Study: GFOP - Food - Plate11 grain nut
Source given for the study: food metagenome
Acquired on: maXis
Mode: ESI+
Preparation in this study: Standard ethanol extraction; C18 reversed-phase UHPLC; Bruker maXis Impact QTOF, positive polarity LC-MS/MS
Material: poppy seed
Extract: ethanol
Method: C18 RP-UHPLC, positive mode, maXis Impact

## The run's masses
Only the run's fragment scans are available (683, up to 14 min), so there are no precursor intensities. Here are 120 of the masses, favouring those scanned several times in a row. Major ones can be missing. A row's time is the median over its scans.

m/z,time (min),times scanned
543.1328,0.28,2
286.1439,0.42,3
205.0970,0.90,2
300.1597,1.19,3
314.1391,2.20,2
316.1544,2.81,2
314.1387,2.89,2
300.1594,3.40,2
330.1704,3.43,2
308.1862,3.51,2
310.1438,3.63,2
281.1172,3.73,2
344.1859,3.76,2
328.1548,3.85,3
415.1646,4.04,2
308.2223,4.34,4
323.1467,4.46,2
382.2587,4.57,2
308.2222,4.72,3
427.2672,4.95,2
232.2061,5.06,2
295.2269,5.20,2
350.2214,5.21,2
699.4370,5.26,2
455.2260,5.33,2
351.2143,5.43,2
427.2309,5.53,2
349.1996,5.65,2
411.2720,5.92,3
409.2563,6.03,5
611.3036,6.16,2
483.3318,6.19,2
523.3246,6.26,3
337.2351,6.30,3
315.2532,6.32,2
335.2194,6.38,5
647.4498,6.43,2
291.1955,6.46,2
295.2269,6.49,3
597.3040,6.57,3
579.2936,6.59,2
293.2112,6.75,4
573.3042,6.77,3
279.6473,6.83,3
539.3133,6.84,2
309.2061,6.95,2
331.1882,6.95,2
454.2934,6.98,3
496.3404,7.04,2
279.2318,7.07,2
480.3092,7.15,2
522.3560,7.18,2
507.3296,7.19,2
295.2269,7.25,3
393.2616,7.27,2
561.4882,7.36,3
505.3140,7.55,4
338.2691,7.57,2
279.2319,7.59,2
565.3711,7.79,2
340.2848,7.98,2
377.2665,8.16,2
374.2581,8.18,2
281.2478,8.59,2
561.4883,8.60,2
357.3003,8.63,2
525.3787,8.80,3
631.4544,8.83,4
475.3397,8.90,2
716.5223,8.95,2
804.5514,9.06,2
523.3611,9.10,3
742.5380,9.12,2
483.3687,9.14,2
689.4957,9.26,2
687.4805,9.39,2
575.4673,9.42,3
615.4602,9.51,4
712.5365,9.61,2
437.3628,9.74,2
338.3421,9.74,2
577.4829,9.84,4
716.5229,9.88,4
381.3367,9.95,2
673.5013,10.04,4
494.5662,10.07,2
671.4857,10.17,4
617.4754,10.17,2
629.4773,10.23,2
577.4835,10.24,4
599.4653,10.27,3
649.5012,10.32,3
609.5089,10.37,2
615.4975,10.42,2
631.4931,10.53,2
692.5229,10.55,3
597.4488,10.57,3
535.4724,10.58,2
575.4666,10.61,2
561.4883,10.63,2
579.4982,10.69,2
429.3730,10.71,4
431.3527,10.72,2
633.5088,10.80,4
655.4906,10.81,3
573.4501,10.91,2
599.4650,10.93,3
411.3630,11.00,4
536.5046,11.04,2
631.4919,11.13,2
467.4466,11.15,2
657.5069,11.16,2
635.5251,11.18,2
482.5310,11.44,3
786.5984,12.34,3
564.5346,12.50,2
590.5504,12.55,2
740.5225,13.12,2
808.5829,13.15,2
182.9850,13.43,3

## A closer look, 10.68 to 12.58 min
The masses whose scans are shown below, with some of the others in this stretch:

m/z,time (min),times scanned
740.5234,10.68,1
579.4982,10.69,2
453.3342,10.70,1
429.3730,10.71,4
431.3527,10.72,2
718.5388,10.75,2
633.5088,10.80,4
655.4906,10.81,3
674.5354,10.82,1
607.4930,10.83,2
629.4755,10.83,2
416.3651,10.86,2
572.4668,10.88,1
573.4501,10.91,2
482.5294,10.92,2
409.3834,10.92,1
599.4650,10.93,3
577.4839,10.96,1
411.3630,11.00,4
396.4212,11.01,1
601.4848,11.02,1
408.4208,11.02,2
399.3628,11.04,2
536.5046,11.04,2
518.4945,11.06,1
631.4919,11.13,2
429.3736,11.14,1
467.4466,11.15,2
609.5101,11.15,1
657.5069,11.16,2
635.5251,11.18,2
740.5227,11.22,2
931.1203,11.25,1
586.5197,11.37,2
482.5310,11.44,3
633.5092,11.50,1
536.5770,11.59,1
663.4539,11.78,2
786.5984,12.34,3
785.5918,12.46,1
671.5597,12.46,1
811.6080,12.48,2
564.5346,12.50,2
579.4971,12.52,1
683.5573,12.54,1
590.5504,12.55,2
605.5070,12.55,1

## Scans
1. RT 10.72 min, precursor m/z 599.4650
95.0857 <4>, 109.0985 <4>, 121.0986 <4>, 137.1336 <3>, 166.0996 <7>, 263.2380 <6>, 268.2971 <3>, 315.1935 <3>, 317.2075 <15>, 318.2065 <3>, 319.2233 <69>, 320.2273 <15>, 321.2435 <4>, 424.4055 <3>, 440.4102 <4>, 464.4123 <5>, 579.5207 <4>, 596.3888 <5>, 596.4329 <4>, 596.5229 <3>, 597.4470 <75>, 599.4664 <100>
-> Tentative composition C36H64NaO5+. A better scan would help confirm this.

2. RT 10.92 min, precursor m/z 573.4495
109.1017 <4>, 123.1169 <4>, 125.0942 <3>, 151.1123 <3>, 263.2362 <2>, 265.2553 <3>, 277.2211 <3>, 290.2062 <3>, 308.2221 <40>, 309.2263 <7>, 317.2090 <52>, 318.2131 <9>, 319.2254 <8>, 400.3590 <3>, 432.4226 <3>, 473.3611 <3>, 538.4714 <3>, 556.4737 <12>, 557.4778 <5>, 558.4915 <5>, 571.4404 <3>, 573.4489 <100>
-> Low-mass fragments fit 151.1123 C10H15O+, 123.1169 C9H15+, 109.1017 C8H13+. No formula scored well. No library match.

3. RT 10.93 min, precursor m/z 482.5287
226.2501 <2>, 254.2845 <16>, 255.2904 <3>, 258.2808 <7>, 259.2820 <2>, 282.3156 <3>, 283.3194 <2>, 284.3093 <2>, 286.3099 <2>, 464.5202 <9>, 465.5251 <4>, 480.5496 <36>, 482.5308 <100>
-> Likely inorganic or metal-containing ion.

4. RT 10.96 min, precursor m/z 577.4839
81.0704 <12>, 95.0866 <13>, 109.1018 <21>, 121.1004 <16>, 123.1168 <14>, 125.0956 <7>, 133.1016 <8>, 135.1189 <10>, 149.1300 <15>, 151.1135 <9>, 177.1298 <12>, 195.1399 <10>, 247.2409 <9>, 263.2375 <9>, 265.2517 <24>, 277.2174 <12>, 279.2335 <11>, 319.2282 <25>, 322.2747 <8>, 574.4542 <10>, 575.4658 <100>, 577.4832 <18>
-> Tentative composition C36H65O5+. Another ion of the same compound would help confirm this.

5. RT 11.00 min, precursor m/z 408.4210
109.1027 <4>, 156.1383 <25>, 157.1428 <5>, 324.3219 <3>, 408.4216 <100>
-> Tentative composition C27H54NO+. A better scan would help confirm this.
Peaks: 408.4216 = precursor; 156.1383 = C9H18NO+
Structure candidates for C27H53NO [M+H]+, most likely first: N-pentyldocos-11-enamide, CCCCCCCCCCC=CCCCCCCCCCC(=O)NCCCCC, p=0.26; something else, p=0.74

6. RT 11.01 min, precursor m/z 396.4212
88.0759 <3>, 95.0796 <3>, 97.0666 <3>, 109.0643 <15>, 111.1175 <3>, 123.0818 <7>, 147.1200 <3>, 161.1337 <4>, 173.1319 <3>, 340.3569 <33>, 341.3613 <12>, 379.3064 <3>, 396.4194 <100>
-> Tentative composition C26H54NO+. A better scan would help confirm this.

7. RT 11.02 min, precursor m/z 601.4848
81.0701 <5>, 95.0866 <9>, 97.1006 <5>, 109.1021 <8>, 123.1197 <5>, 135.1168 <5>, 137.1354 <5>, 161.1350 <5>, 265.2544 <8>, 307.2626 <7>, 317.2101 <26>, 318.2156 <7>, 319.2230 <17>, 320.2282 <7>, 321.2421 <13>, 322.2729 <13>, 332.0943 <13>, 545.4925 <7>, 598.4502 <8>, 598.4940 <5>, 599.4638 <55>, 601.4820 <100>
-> Low-mass fragments fit 135.1168 C10H15+, 81.0701 C6H9+. No formula scored well. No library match.

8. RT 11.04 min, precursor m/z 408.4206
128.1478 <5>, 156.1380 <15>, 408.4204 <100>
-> Tentative composition C27H54NO+. A better scan would help confirm this.
Peaks: 408.4204 = precursor; 156.1380 = C9H18NO+
Structure candidates for C27H53NO [M+H]+, most likely first: N-pentyldocos-11-enamide, CCCCCCCCCCC=CCCCCCCCCCC(=O)NCCCCC, p=0.26; something else, p=0.74

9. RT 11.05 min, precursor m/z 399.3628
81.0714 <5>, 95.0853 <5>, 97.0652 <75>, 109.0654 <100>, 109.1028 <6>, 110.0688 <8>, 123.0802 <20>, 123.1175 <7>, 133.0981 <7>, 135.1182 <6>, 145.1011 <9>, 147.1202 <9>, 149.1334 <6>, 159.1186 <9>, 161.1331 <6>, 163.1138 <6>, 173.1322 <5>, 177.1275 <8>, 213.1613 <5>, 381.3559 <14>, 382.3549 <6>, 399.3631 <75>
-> [M+H]+ of C28H46O; best candidate, uncertain: campest-4-en-3-one, CC(C)C(C)CCC(C)C1CCC2C3CCC4=CC(=O)CCC4(C)C3CCC12C.
Peaks: 399.3631 = precursor; 177.1275 = C12H17O+; 173.1322 = C13H17+; 161.1331 = C12H17+; 149.1334 = C11H17+; 145.1011 = C11H13+; 123.1175 = C9H15+; 123.0802 = C8H11O+; 109.0654 = C7H9O+; 97.0652 = C6H9O+; 95.0853 = C7H11+
Structure candidates for C28H46O [M+H]+, most likely first: campest-4-en-3-one, CC(C)C(C)CCC(C)C1CCC2C3CCC4=CC(=O)CCC4(C)C3CCC12C, p=0.68; CCC(C)CCCC(C)C1CCC2C3CCC4=CC(=O)CCC4(C)C3CCC12C, p=0.03; something else, p=0.29

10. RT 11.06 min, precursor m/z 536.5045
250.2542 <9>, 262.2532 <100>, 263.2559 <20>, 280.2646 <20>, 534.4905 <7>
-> Tentatively the lipid Cer 34:2;O2 (C34H65NO3, [M+H]+).
Peaks: 280.2646 = C18H34NO+; 262.2532 = C18H32N+; 250.2542 = C17H32N+

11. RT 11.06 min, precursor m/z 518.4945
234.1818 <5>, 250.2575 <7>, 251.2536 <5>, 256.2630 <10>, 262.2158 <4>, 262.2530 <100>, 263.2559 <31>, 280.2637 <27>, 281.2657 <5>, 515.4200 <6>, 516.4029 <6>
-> Appears at about the same time as scan 10, and together they fit one molecule, C34H65NO3, as [M+H]+ there and [M+H-H2O]+ here. That would make the ion C34H64NO2+.
Peaks: 280.2637 = C18H34NO+; 262.2530 = C18H32N+

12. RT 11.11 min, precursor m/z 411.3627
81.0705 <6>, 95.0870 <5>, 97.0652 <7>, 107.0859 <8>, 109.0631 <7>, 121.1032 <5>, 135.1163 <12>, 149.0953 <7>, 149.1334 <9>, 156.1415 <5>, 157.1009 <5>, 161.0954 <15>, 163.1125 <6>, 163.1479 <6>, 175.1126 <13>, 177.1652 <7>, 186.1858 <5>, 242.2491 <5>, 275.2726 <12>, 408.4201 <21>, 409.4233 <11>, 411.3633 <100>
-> Tentative composition C29H47O+. Another ion of the same compound would help confirm this.

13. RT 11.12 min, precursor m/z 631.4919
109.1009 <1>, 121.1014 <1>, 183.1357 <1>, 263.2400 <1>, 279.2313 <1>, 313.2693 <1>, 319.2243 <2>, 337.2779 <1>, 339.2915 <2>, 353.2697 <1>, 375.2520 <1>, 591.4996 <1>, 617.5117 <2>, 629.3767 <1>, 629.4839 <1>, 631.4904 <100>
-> Ion formula C37H68NaO6+; adduct and structure open.

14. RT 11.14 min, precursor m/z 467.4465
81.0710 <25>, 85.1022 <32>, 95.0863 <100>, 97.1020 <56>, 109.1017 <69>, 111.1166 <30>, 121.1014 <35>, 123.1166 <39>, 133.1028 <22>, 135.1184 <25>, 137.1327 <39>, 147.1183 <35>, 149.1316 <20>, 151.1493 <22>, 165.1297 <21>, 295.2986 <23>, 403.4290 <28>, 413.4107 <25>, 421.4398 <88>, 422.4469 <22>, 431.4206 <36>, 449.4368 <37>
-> Likely formula C30H58O3 ([M+H]+, ion C30H59O3+).
Peaks: 449.4368 = C30H57O2+ (loss of H2O); 151.1493 = C11H19+; 137.1327 = C10H17+; 123.1166 = C9H15+; 121.1014 = C9H13+; 111.1166 = C8H15+; 109.1017 = C8H13+; 97.1020 = C7H13+; 95.0863 = C7H11+; 85.1022 = C6H13+; 81.0710 = C6H9+
Structure candidates for C30H58O3 [M+H]+, most likely first: 11-Oxotriacontanoic acid, CCCCCCCCCCCCCCCCCCCC(=O)CCCCCCCCCC(=O)O, p=0.16; 7-oxotriacontanoic acid, CCCCCCCCCCCCCCCCCCCCCCCC(=O)CCCCCC(=O)O, p=0.03; something else, p=0.81

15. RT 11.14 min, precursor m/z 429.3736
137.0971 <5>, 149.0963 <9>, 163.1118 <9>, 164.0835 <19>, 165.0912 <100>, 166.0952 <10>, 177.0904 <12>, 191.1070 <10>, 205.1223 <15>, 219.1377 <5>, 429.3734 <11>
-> Likely formula C29H48O2 ([M+H]+, ion C29H49O2+).
Peaks: 429.3734 = precursor; 219.1377 = C14H19O2+; 205.1223 = C13H17O2+; 191.1070 = C12H15O2+; 165.0912 = C10H13O2+; 164.0835 = C10H12O2+•; 163.1118 = C11H15O+; 149.0963 = C10H13O+; 137.0971 = C9H13O+

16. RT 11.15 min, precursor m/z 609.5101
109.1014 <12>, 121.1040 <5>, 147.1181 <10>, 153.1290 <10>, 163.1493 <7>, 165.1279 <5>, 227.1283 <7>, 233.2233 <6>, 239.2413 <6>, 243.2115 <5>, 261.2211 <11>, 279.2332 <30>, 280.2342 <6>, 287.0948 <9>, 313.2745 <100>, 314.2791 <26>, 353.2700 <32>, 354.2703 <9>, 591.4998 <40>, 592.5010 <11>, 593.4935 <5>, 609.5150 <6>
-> Tentative composition C37H69O6+.
Peaks: 609.5150 = precursor; 591.4998 = C37H67O5+ (loss of H2O); 353.2700 = C21H37O4+; 313.2745 = C19H37O3+; 279.2332 = C18H31O2+; 261.2211 = C18H29O+; 243.2115 = C18H27+; 227.1283 = C12H19O4+; 165.1279 = C11H17O+; 163.1493 = C12H19+; 147.1181 = C11H15+; 109.1014 = C8H13+

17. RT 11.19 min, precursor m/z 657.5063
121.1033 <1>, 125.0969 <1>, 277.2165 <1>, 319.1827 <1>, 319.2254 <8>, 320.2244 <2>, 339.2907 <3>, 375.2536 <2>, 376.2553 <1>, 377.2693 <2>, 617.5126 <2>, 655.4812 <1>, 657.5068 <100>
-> Tentative composition C39H70NaO6+.
Peaks: 657.5068 = precursor; 377.2693 = C23H37O4+; 375.2536 = C23H35O4+; 339.2907 = C21H39O3+; 319.2254 = C18H32NaO3+; 277.2165 = C18H29O2+; 125.0969 = C8H13O+

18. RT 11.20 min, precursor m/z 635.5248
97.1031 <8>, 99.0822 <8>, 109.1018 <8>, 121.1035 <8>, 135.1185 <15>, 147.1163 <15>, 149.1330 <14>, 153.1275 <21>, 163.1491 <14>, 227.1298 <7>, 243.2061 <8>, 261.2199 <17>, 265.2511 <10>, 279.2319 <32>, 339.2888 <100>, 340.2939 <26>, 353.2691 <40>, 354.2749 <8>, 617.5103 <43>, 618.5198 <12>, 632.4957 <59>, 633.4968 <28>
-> Ion formula C39H71O6+; adduct and structure open. Another ion of the same compound would help confirm this.

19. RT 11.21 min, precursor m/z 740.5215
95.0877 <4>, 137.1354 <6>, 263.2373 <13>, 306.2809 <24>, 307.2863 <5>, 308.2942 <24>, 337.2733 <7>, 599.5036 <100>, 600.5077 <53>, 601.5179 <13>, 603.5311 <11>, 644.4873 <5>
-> Fragments are those of a phosphatidylethanolamine. Mass fits PE 36:4, C41H74NO8P, as [M+H]+.
Peaks: 599.5036 = C39H67O4+ (loss of C2H8NO4P); 306.2809 = C20H36NO+; 263.2373 = C18H31O+

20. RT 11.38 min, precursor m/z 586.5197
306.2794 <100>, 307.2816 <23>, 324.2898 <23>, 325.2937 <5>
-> Likely formula C38H67NO3 ([M+H]+, ion C38H68NO3+).
Peaks: 324.2898 = C20H38NO2+; 306.2794 = C20H36NO+
Structure candidates for C38H67NO3 [M+H]+, most likely first: CCCCCC=CCC=CCCCCCCCC(=O)NCCOC(=O)CCCCCCCC=CCC=CCCCCC (in silico), p=0.17; CCCCCC=CCC=CCCCCCCCC(=O)N(CCO)C(=O)CCCCCCCC=CCC=CCCCCC, p=0.14; something else, p=0.69

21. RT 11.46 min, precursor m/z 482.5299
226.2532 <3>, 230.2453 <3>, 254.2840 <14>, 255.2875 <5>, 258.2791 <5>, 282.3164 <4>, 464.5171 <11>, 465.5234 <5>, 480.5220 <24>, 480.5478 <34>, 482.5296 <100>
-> Likely inorganic or metal-containing ion. A better scan would help confirm this.

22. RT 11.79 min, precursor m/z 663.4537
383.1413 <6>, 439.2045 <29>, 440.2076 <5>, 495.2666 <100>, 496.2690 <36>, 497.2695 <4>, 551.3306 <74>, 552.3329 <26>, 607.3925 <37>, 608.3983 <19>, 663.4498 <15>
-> [M+H]+ of Tris(2,4-di-tert-butylphenyl)phosphate (C42H63O4P); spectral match. CC(C)(C)c1ccc(OP(=O)(Oc2ccc(C(C)(C)C)cc2C(C)(C)C)Oc2ccc(C(C)(C)C)cc2C(C)(C)C)c(C(C)(C)C)c1 Stereochemistry is not determined.
Peaks: 663.4498 = precursor; 607.3925 = C38H56O4P+ (loss of C4H8); 551.3306 = C34H48O4P+ (loss of C8H16); 495.2666 = C30H40O4P+ (loss of C12H24); 439.2045 = C26H32O4P+; 383.1413 = C22H24O4P+

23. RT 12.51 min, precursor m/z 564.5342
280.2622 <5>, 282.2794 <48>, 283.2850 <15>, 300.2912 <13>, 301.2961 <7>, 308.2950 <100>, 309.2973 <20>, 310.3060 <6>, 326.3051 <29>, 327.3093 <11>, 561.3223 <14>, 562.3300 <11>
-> Likely formula C36H69NO3 ([M+H]+, ion C36H70NO3+).
Peaks: 326.3051 = C20H40NO2+; 308.2950 = C20H38NO+; 300.2912 = C18H38NO2+; 282.2794 = C18H36NO+
Structure candidates for C36H69NO3 [M+H]+, most likely first: CCCCCCCCC=CCCCCCCCC(=O)OCCNC(=O)CCCCCCCCCCCCCCC (in silico), p=0.10; CCCCCCCCC=CCCCCCCCC(=O)NCCOC(=O)CCCCCCCCCCCCCCC (in silico), p=0.09; N-hexadecanoyl-N-(2-hydroxyethyl)octadec-9-enamide, CCCCCCCCC=CCCCCCCCC(=O)N(CCO)C(=O)CCCCCCCCCCCCCCC, p=0.05; something else, p=0.76

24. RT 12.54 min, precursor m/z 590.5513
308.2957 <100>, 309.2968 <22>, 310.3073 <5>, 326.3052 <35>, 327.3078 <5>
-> Tentatively 2-[(9Z)-octadecenoylamino]ethyl (9Z)-octadecenoate, CCCCCCCCC=CCCCCCCCC(=O)NCCOC(=O)CCCCCCCC=CCCCCCCCC or a related isomer (C38H71NO3, [M+H]+).
Peaks: 326.3052 = C20H40NO2+; 308.2957 = C20H38NO+

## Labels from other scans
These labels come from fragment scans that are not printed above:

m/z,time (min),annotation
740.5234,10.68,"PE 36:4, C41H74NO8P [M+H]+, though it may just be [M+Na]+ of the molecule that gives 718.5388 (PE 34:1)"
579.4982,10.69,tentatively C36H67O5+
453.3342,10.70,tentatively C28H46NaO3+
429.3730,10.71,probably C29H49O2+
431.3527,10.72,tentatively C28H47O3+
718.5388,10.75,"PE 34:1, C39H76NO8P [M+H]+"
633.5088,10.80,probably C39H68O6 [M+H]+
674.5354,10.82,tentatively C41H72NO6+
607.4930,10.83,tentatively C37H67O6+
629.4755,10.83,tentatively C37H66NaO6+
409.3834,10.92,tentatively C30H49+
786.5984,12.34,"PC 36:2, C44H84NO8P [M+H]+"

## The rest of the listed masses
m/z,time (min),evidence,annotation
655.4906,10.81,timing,probably [M+Na]+ of the molecule that gives 633.5088 (C39H68O6)
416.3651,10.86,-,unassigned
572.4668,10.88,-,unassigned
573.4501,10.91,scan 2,unassigned
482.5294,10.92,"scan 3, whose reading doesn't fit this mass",unassigned
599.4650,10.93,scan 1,tentatively C36H64NaO5+
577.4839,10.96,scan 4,tentatively C36H65O5+
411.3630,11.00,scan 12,tentatively C29H47O+
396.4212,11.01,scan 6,tentatively C26H54NO+
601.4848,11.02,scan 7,unassigned
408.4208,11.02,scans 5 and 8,tentatively C27H54NO+
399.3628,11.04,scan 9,"tentatively campest-4-en-3-one, C28H46O [M+H]+"
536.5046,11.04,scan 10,"tentatively Cer 34:2;O2, C34H65NO3 [M+H]+"
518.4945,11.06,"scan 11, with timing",probably [M+H-H2O]+ of the molecule that gives 536.5046 (tentatively Cer 34:2;O2)
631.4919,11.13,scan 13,probably C37H68NaO6+
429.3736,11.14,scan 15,probably C29H48O2 [M+H]+
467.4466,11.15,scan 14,probably C30H58O3 [M+H]+
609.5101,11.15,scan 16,tentatively C37H69O6+
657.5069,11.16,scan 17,tentatively C39H70NaO6+
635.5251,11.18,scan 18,probably C39H71O6+
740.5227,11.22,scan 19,"PE 36:4, C41H74NO8P [M+H]+"
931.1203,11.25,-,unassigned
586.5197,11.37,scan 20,probably C38H67NO3 [M+H]+
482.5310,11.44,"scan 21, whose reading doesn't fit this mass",unassigned
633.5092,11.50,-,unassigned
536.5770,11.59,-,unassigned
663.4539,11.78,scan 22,"putatively Tris(2,4-di-tert-butylphenyl)phosphate, C42H63O4P [M+H]+, usually a lab contaminant"
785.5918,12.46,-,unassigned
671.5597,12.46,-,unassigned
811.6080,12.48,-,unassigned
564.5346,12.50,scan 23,probably C36H69NO3 [M+H]+
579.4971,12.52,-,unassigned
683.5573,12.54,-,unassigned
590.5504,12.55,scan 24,"tentatively 2-[(9Z)-octadecenoylamino]ethyl (9Z)-octadecenoate or an isomer, C38H71NO3 [M+H]+"
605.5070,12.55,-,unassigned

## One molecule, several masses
- At 10.80 min, 2 masses probably come from one molecule, C39H68O6: 633.5088 [M+H]+ and 655.4906 [M+Na]+.
- At 11.04 min, 2 masses probably come from one molecule, tentatively Cer 34:2;O2 (C34H65NO3): 536.5046 [M+H]+ and 518.4945 [M+H-H2O]+.